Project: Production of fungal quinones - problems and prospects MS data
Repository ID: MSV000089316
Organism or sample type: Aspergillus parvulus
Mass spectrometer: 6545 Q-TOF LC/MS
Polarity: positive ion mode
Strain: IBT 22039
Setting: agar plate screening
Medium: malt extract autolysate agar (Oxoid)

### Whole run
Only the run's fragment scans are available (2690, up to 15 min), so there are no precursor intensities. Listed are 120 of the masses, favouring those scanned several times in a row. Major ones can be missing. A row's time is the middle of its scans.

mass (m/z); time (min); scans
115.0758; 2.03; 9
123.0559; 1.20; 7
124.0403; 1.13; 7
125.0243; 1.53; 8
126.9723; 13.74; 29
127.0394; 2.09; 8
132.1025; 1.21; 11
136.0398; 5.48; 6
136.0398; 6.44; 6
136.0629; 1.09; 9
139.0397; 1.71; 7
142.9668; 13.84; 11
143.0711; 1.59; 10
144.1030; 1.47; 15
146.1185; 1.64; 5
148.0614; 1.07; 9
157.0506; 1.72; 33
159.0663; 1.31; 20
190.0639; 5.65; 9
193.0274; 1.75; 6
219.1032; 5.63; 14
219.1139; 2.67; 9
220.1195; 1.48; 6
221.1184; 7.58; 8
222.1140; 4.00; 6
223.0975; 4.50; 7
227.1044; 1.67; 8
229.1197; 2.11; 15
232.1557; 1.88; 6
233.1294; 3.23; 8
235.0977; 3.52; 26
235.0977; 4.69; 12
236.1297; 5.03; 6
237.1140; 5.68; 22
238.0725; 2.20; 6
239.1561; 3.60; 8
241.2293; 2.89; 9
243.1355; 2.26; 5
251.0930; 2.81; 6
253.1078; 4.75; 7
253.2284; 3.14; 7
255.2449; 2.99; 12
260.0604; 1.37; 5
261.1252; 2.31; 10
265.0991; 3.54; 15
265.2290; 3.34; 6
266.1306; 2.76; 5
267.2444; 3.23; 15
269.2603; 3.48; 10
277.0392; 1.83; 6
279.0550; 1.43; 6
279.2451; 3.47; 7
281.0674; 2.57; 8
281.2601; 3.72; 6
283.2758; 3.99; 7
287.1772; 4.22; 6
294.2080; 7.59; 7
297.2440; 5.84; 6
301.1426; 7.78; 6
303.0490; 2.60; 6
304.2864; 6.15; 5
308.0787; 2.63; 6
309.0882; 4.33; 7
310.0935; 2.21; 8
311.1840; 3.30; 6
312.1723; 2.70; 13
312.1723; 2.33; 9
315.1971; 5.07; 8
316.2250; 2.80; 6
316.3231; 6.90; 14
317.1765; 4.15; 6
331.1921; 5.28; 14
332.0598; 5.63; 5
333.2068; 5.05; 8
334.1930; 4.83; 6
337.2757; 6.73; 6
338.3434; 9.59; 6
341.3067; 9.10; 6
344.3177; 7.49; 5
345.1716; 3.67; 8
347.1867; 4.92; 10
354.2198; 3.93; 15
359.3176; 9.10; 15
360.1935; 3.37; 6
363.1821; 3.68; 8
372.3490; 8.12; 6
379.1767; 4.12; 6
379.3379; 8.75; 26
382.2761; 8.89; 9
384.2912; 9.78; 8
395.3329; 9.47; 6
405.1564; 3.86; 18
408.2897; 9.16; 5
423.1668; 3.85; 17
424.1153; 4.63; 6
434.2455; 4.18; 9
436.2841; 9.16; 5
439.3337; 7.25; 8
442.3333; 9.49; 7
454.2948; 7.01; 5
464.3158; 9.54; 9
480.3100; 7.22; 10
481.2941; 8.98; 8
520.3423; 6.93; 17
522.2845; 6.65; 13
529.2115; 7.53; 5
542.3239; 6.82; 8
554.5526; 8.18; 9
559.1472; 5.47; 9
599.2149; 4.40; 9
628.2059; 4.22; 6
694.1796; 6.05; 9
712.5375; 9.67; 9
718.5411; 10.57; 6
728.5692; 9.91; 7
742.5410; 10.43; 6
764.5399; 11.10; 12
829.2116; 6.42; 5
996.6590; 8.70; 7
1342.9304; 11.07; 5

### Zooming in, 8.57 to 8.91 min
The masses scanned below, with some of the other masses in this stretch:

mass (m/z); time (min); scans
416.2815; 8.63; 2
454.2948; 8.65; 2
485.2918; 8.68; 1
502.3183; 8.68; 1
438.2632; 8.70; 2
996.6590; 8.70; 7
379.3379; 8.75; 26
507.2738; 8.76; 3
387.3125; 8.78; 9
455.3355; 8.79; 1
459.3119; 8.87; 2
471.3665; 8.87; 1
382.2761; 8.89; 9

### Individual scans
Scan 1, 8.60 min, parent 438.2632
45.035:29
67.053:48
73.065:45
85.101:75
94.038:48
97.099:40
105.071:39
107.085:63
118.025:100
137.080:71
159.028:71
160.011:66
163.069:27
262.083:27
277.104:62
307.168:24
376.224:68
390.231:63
Best ion formula, uncertain: C25H37NNaO4+. Another ion of the same compound would help confirm this.
Peaks: 67.053 C5H7+; 73.065 C4H9O+; 85.101 C6H13+; 107.085 C8H11+; 118.025 C5H5NNaO+; 137.080 C5H13O4+; 159.028 C7H6NNaO2+•; 160.011 C7H5NaO3+•

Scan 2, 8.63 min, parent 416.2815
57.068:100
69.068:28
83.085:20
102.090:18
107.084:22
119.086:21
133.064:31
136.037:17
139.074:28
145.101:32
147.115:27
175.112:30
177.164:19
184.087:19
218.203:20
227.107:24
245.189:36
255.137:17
Best ion formula, uncertain: C25H38NO4+.
Peaks: 69.068 C5H9+; 83.085 C6H11+; 102.090 C5H12NO+; 107.084 C8H11+; 119.086 C9H11+; 133.064 C9H9O+; 139.074 C8H11O2+; 145.101 C11H13+; 147.115 C11H15+; 175.112 C12H15O+; 184.087 C13H12O+•; 227.107 C15H15O2+ (C10H23NO2 lost); 245.189 C17H25O+ (C8H13NO3 lost); 255.137 C17H19O2+ (C8H19NO2 lost)

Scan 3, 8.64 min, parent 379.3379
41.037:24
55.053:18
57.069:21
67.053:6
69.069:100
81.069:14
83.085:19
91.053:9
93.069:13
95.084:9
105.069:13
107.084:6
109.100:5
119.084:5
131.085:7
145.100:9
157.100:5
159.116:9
Ion formula C28H43+; adduct and structure open. Class: Steroids and steroid derivatives. This scan alone may not settle the call.
Chance of each structure: 23% Ergosterol, CC(C)C(C)C=CC(C)C1CCC2C3=CC=C4CC(O)CCC4(C)C3CCC21C as [M+H-H2O]+; 7% CC(C)C(C)C=CC(C)C1CCC2C3C(O)C=C4CC(O)CCC4(C)C3CCC12C as [M+H-2H2O]+; 4% CC1=C(C=CC2=CCCC3(C)C2CCC3C(C)C=CC(C)C(C)C)CC(O)CC1 as [M+H-H2O]+; 3% ergosta-7,22-diene-3beta,6beta-diol, CC(C)C(C)C=CC(C)C1CCC2C3=CC(O)C4CC(O)CCC4(C)C3CCC21C as [M+H-2H2O]+; 63% other
Peaks: 41.037 C3H5+; 55.053 C4H7+; 57.069 C4H9+; 69.069 C5H9+; 81.069 C6H9+; 83.085 C6H11+; 91.053 C7H7+; 93.069 C7H9+; 95.084 C7H11+; 105.069 C8H9+; 107.084 C8H11+; 109.100 C8H13+; 119.084 C9H11+; 131.085 C10H11+; 145.100 C11H13+; 157.100 C12H13+; 159.116 C12H15+

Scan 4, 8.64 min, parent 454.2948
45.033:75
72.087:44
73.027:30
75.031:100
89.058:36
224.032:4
Best ion formula, uncertain: C21H45NO7P+.
Peaks: 45.033 C2H5O+; 73.027 C3H5O2+; 89.058 C4H9O2+

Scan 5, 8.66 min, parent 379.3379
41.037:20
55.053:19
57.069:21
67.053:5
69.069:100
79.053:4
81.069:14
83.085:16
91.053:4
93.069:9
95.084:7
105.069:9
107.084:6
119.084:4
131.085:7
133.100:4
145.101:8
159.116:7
Ion formula C28H43+; adduct and structure open. This scan alone may not settle the call.
Chance of each structure: 23% Ergosterol, CC(C)C(C)C=CC(C)C1CCC2C3=CC=C4CC(O)CCC4(C)C3CCC21C as [M+H-H2O]+; 7% CC(C)C(C)C=CC(C)C1CCC2C3C(O)C=C4CC(O)CCC4(C)C3CCC12C as [M+H-2H2O]+; 4% CC1=C(C=CC2=CCCC3(C)C2CCC3C(C)C=CC(C)C(C)C)CC(O)CC1 as [M+H-H2O]+; 3% ergosta-7,22-diene-3beta,6beta-diol, CC(C)C(C)C=CC(C)C1CCC2C3=CC(O)C4CC(O)CCC4(C)C3CCC21C as [M+H-2H2O]+; 63% other
Peaks: 41.037 C3H5+; 55.053 C4H7+; 57.069 C4H9+; 67.053 C5H7+; 69.069 C5H9+; 79.053 C6H7+; 81.069 C6H9+; 83.085 C6H11+; 91.053 C7H7+; 93.069 C7H9+; 95.084 C7H11+; 105.069 C8H9+; 107.084 C8H11+; 119.084 C9H11+; 131.085 C10H11+; 133.100 C10H13+; 145.101 C11H13+; 159.116 C12H15+

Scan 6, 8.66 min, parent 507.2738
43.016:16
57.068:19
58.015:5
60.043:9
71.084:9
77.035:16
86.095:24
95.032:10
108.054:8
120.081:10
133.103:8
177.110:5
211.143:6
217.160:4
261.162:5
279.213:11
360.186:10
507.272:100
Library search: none. No formula scored well. By mass alone: 120.081 C8H10N+, 108.054 C5H6N3+, 86.095 C5H12N+, 71.084 C5H11+.

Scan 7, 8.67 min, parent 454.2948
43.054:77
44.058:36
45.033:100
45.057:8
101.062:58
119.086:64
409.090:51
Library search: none. No formula scored well. By mass alone: 45.033 C2H5O+, 43.054 C3H7+.

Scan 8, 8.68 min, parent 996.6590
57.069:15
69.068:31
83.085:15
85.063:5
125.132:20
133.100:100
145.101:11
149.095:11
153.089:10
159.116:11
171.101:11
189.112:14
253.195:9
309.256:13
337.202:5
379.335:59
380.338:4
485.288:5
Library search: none. No formula scored well. By mass alone: 171.101 C9H15O3+, 159.116 C12H15+, 145.101 C11H13+, 133.100 C10H13+, 125.132 C9H17+, 83.085 C6H11+, 69.068 C5H9+, 57.069 C4H9+.

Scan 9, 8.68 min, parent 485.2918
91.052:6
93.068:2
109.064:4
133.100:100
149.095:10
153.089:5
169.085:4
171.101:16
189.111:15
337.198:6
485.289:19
Likely CCCc1ccc(C2OC(C(O)CO)C3OC(c4ccc(CCC)cc4)OC(CCC)C3O2)cc1 (C29H40O6, [M+H]+). Class: Benzene and substituted derivatives.
Chance of each structure for C29H40O6 [M+H]+: 72% CCCc1ccc(C2OC(C(O)CO)C3OC(c4ccc(CCC)cc4)OC(CCC)C3O2)cc1; 28% other
Peaks: 133.100 C10H13+; 149.095 C10H13O+; 153.089 C9H13O2+; 171.101 C9H15O3+; 189.111 C9H17O4+; 337.198 C19H29O5+ (C10H12O lost); 485.289 C29H41O6+ (precursor)

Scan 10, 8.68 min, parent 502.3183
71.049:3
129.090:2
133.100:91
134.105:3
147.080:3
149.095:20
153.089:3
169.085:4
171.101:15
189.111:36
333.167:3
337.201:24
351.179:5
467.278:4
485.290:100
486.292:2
Comes out with scan 9, and the two masses fit one molecule, C29H40O6, as [M+H]+ there and [M+NH4]+ here. That would make the ion C29H44NO6+.
Peaks: 133.100 C10H13+; 149.095 C10H13O+; 169.085 C9H13O3+; 171.101 C9H15O3+; 189.111 C9H17O4+; 351.179 C19H27O6+ (C10H17N lost); 467.278 C29H39O5+ (H2O + NH3 lost); 485.290 C29H41O6+ (NH3 lost)

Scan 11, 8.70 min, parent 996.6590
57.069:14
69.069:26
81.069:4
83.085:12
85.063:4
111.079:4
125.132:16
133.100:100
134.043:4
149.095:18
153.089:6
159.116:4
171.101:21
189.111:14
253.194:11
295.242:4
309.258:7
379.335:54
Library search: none. No formula scored well. By mass alone: 171.101 C9H15O3+, 149.095 C10H13O+, 133.100 C10H13+, 125.132 C9H17+, 83.085 C6H11+, 69.069 C5H9+, 57.069 C4H9+.

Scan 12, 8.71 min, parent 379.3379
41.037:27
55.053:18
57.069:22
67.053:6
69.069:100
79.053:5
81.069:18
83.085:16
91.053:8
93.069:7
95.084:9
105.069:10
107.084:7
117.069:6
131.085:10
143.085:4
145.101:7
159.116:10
Ion formula C28H43+; adduct and structure open. Class: Steroids and steroid derivatives. This scan alone may not settle the call.
Chance of each structure: 23% Ergosterol, CC(C)C(C)C=CC(C)C1CCC2C3=CC=C4CC(O)CCC4(C)C3CCC21C as [M+H-H2O]+; 7% CC(C)C(C)C=CC(C)C1CCC2C3C(O)C=C4CC(O)CCC4(C)C3CCC12C as [M+H-2H2O]+; 4% CC1=C(C=CC2=CCCC3(C)C2CCC3C(C)C=CC(C)C(C)C)CC(O)CC1 as [M+H-H2O]+; 3% ergosta-7,22-diene-3beta,6beta-diol, CC(C)C(C)C=CC(C)C1CCC2C3=CC(O)C4CC(O)CCC4(C)C3CCC21C as [M+H-2H2O]+; 63% other
Peaks: 41.037 C3H5+; 55.053 C4H7+; 57.069 C4H9+; 67.053 C5H7+; 69.069 C5H9+; 79.053 C6H7+; 81.069 C6H9+; 83.085 C6H11+; 91.053 C7H7+; 93.069 C7H9+; 95.084 C7H11+; 105.069 C8H9+; 107.084 C8H11+; 117.069 C9H9+; 131.085 C10H11+; 145.101 C11H13+; 159.116 C12H15+

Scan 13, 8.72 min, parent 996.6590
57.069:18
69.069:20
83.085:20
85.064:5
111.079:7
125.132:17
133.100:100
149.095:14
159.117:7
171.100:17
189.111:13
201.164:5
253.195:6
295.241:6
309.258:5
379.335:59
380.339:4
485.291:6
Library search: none. No formula scored well. By mass alone: 159.117 C12H15+, 133.100 C10H13+, 125.132 C9H17+, 83.085 C6H11+, 69.069 C5H9+, 57.069 C4H9+.

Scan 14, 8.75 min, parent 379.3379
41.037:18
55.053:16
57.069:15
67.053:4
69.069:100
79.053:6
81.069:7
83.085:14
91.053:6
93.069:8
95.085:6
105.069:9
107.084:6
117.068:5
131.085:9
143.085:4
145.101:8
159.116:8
Ion formula C28H43+; adduct and structure open. This scan alone may not settle the call.
Chance of each structure: 23% Ergosterol, CC(C)C(C)C=CC(C)C1CCC2C3=CC=C4CC(O)CCC4(C)C3CCC21C as [M+H-H2O]+; 7% CC(C)C(C)C=CC(C)C1CCC2C3C(O)C=C4CC(O)CCC4(C)C3CCC12C as [M+H-2H2O]+; 4% CC1=C(C=CC2=CCCC3(C)C2CCC3C(C)C=CC(C)C(C)C)CC(O)CC1 as [M+H-H2O]+; 3% ergosta-7,22-diene-3beta,6beta-diol, CC(C)C(C)C=CC(C)C1CCC2C3=CC(O)C4CC(O)CCC4(C)C3CCC21C as [M+H-2H2O]+; 63% other
Peaks: 41.037 C3H5+; 55.053 C4H7+; 57.069 C4H9+; 67.053 C5H7+; 69.069 C5H9+; 79.053 C6H7+; 81.069 C6H9+; 83.085 C6H11+; 91.053 C7H7+; 93.069 C7H9+; 95.085 C7H11+; 105.069 C8H9+; 107.084 C8H11+; 117.068 C9H9+; 131.085 C10H11+; 145.101 C11H13+; 159.116 C12H15+

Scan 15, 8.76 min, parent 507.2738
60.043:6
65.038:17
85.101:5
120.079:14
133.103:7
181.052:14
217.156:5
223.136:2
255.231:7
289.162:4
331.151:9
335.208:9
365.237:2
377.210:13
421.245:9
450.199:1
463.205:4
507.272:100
Elutes with scan 9, and together they fit one molecule, C29H40O6, as [M+H]+ there and [M+Na]+ here. So this ion is probably C29H40NaO6+.

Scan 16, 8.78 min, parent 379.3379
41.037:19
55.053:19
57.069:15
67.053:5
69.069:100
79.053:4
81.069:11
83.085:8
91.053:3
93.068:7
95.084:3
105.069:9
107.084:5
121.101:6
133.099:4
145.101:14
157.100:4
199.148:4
Ion formula C28H43+; adduct and structure open. Class: Steroids and steroid derivatives. This scan alone may not settle the call.
Chance of each structure: 23% Ergosterol, CC(C)C(C)C=CC(C)C1CCC2C3=CC=C4CC(O)CCC4(C)C3CCC21C as [M+H-H2O]+; 7% CC(C)C(C)C=CC(C)C1CCC2C3C(O)C=C4CC(O)CCC4(C)C3CCC12C as [M+H-2H2O]+; 4% CC1=C(C=CC2=CCCC3(C)C2CCC3C(C)C=CC(C)C(C)C)CC(O)CC1 as [M+H-H2O]+; 3% ergosta-7,22-diene-3beta,6beta-diol, CC(C)C(C)C=CC(C)C1CCC2C3=CC(O)C4CC(O)CCC4(C)C3CCC21C as [M+H-2H2O]+; 63% other
Peaks: 41.037 C3H5+; 55.053 C4H7+; 57.069 C4H9+; 67.053 C5H7+; 69.069 C5H9+; 81.069 C6H9+; 83.085 C6H11+; 93.068 C7H9+; 105.069 C8H9+; 121.101 C9H13+; 133.099 C10H13+; 145.101 C11H13+; 157.100 C12H13+

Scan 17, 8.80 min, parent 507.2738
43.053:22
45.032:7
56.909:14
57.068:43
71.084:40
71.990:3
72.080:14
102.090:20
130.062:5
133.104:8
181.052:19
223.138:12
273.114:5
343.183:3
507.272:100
Appears at about the same time as scan 9, and together they fit one molecule, C29H40O6, as [M+H]+ there and [M+Na]+ here. The ion is then C29H40NaO6+.

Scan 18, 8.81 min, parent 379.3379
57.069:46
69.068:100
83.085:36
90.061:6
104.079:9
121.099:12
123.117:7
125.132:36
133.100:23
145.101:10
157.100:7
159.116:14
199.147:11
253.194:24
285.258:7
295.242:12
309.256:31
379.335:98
Ion formula C28H43+; adduct and structure open. Class: Steroids and steroid derivatives.
Chance of each structure: 26% Ergosterol, CC(C)C(C)C=CC(C)C1CCC2C3=CC=C4CC(O)CCC4(C)C3CCC21C as [M+H-H2O]+; 8% CC(C)C(C)C=CC(C)C1CCC2C3C(O)C=C4CC(O)CCC4(C)C3CCC12C as [M+H-2H2O]+; 4% CC1=C(C=CC2=CCCC3(C)C2CCC3C(C)C=CC(C)C(C)C)CC(O)CC1 as [M+H-H2O]+; 3% ergosta-7,22-diene-3beta,6beta-diol, CC(C)C(C)C=CC(C)C1CCC2C3=CC(O)C4CC(O)CCC4(C)C3CCC21C as [M+H-2H2O]+; 59% other
Peaks: 57.069 C4H9+; 69.068 C5H9+; 83.085 C6H11+; 123.117 C9H15+; 125.132 C9H17+; 133.100 C10H13+; 145.101 C11H13+; 157.100 C12H13+; 159.116 C12H15+; 199.147 C15H19+ (C13H24 lost); 253.194 C19H25+ (C9H18 lost); 295.242 C22H31+ (C6H12 lost); 309.256 C23H33+ (C5H10 lost); 379.335 C28H43+ (precursor)

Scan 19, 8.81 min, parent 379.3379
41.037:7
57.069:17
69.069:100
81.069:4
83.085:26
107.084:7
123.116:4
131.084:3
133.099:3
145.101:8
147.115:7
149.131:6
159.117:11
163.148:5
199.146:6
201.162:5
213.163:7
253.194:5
Ion formula C28H43+; adduct and structure open.
Chance of each structure: 26% Ergosterol, CC(C)C(C)C=CC(C)C1CCC2C3=CC=C4CC(O)CCC4(C)C3CCC21C as [M+H-H2O]+; 8% CC(C)C(C)C=CC(C)C1CCC2C3C(O)C=C4CC(O)CCC4(C)C3CCC12C as [M+H-2H2O]+; 4% CC1=C(C=CC2=CCCC3(C)C2CCC3C(C)C=CC(C)C(C)C)CC(O)CC1 as [M+H-H2O]+; 3% ergosta-7,22-diene-3beta,6beta-diol, CC(C)C(C)C=CC(C)C1CCC2C3=CC(O)C4CC(O)CCC4(C)C3CCC21C as [M+H-2H2O]+; 59% other
Peaks: 41.037 C3H5+; 57.069 C4H9+; 69.069 C5H9+; 81.069 C6H9+; 83.085 C6H11+; 123.116 C9H15+; 145.101 C11H13+; 147.115 C11H15+; 149.131 C11H17+; 159.117 C12H15+; 163.148 C12H19+; 199.146 C15H19+ (C13H24 lost); 201.162 C15H21+ (C13H22 lost); 213.163 C16H21+ (C12H22 lost); 253.194 C19H25+ (C9H18 lost)

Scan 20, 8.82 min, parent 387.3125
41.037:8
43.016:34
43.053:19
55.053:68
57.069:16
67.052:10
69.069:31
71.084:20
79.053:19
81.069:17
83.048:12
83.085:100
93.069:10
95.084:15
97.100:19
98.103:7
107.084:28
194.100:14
Likely formula C22H42O5 ([M+H]+, ion C22H43O5+).
Peaks: 43.053 C3H7+; 55.053 C4H7+; 57.069 C4H9+; 69.069 C5H9+; 71.084 C5H11+; 79.053 C6H7+; 81.069 C6H9+; 83.048 C5H7O+; 83.085 C6H11+; 93.069 C7H9+; 95.084 C7H11+; 97.100 C7H13+; 107.084 C8H11+

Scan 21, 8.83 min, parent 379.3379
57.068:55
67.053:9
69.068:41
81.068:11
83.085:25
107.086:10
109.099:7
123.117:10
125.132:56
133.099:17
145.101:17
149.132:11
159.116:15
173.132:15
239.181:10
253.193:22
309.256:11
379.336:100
Ion formula C28H43+; adduct and structure open. Class: Steroids and steroid derivatives.
Chance of each structure: 26% Ergosterol, CC(C)C(C)C=CC(C)C1CCC2C3=CC=C4CC(O)CCC4(C)C3CCC21C as [M+H-H2O]+; 8% CC(C)C(C)C=CC(C)C1CCC2C3C(O)C=C4CC(O)CCC4(C)C3CCC12C as [M+H-2H2O]+; 4% CC1=C(C=CC2=CCCC3(C)C2CCC3C(C)C=CC(C)C(C)C)CC(O)CC1 as [M+H-H2O]+; 3% ergosta-7,22-diene-3beta,6beta-diol, CC(C)C(C)C=CC(C)C1CCC2C3=CC(O)C4CC(O)CCC4(C)C3CCC21C as [M+H-2H2O]+; 59% other
Peaks: 57.068 C4H9+; 67.053 C5H7+; 69.068 C5H9+; 83.085 C6H11+; 109.099 C8H13+; 123.117 C9H15+; 125.132 C9H17+; 133.099 C10H13+; 145.101 C11H13+; 149.132 C11H17+; 159.116 C12H15+; 173.132 C13H17+; 253.193 C19H25+ (C9H18 lost); 309.256 C23H33+ (C5H10 lost); 379.336 C28H43+ (precursor)

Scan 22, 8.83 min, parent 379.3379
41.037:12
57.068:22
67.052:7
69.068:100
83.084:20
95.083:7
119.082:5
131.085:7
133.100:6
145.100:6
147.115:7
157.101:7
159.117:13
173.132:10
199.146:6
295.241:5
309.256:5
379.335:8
Ion formula C28H43+; adduct and structure open. Some main peaks are unassigned, so the spectrum may be mixed.

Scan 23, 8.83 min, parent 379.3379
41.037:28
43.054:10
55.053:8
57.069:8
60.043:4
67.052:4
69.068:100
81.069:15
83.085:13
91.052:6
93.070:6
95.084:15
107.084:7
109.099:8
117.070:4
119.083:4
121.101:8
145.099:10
Ion formula C28H43+; adduct and structure open. This scan alone may not settle the call. Some main peaks are unassigned, so the spectrum may be mixed.

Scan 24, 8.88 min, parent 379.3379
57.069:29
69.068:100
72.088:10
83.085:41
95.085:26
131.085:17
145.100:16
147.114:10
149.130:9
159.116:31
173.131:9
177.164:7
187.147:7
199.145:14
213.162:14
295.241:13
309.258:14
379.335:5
Ion formula C28H43+; adduct and structure open. Class: Steroids and steroid derivatives.
Chance of each structure: 26% Ergosterol, CC(C)C(C)C=CC(C)C1CCC2C3=CC=C4CC(O)CCC4(C)C3CCC21C as [M+H-H2O]+; 8% CC(C)C(C)C=CC(C)C1CCC2C3C(O)C=C4CC(O)CCC4(C)C3CCC12C as [M+H-2H2O]+; 4% CC1=C(C=CC2=CCCC3(C)C2CCC3C(C)C=CC(C)C(C)C)CC(O)CC1 as [M+H-H2O]+; 3% ergosta-7,22-diene-3beta,6beta-diol, CC(C)C(C)C=CC(C)C1CCC2C3=CC(O)C4CC(O)CCC4(C)C3CCC21C as [M+H-2H2O]+; 59% other
Peaks: 57.069 C4H9+; 83.085 C6H11+; 95.085 C7H11+; 131.085 C10H11+; 145.100 C11H13+; 159.116 C12H15+; 173.131 C13H17+; 187.147 C14H19+ (C14H24 lost); 213.162 C16H21+ (C12H22 lost); 295.241 C22H31+ (C6H12 lost); 379.335 C28H43+ (precursor)

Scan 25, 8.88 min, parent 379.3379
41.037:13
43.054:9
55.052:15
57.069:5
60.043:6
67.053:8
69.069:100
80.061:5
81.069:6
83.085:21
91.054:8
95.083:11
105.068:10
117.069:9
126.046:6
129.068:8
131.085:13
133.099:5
Ion formula C28H43+; adduct and structure open. Class: Steroids and steroid derivatives. This scan alone may not settle the call.
Chance of each structure: 23% Ergosterol, CC(C)C(C)C=CC(C)C1CCC2C3=CC=C4CC(O)CCC4(C)C3CCC21C as [M+H-H2O]+; 7% CC(C)C(C)C=CC(C)C1CCC2C3C(O)C=C4CC(O)CCC4(C)C3CCC12C as [M+H-2H2O]+; 4% CC1=C(C=CC2=CCCC3(C)C2CCC3C(C)C=CC(C)C(C)C)CC(O)CC1 as [M+H-H2O]+; 3% ergosta-7,22-diene-3beta,6beta-diol, CC(C)C(C)C=CC(C)C1CCC2C3=CC(O)C4CC(O)CCC4(C)C3CCC21C as [M+H-2H2O]+; 63% other
Peaks: 43.054 C3H7+; 57.069 C4H9+; 69.069 C5H9+; 81.069 C6H9+; 83.085 C6H11+; 91.054 C7H7+; 105.068 C8H9+; 117.069 C9H9+; 131.085 C10H11+

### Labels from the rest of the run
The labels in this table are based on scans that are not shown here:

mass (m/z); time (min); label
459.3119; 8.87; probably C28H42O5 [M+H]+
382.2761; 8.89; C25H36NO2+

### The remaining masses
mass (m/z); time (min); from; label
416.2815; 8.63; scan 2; tentatively C25H38NO4+
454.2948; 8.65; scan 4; tentatively C21H45NO7P+
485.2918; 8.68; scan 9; likely CCCc1ccc(C2OC(C(O)CO)C3OC(c4ccc(CCC)cc4)OC(CCC)C3O2)cc1, C29H40O6 [M+H]+
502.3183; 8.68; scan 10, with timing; probably [M+NH4]+ of the molecule that gives 485.2918 (C29H40O6)
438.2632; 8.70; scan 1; tentatively C25H37NNaO4+
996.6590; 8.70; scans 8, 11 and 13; unknown
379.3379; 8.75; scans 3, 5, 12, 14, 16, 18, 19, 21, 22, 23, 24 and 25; probably C28H43+
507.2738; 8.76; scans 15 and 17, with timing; probably [M+Na]+ of the molecule that gives 485.2918 (C29H40O6)
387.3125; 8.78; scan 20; probably C22H42O5 [M+H]+
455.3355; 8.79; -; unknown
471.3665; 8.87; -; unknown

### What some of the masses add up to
- At 8.68 min, 3 masses probably come from one molecule, likely CCCc1ccc(C2OC(C(O)CO)C3OC(c4ccc(CCC)cc4)OC(CCC)C3O2)cc1 (C29H40O6): 485.2918 [M+H]+, 507.2738 [M+Na]+ and 502.3183 [M+NH4]+.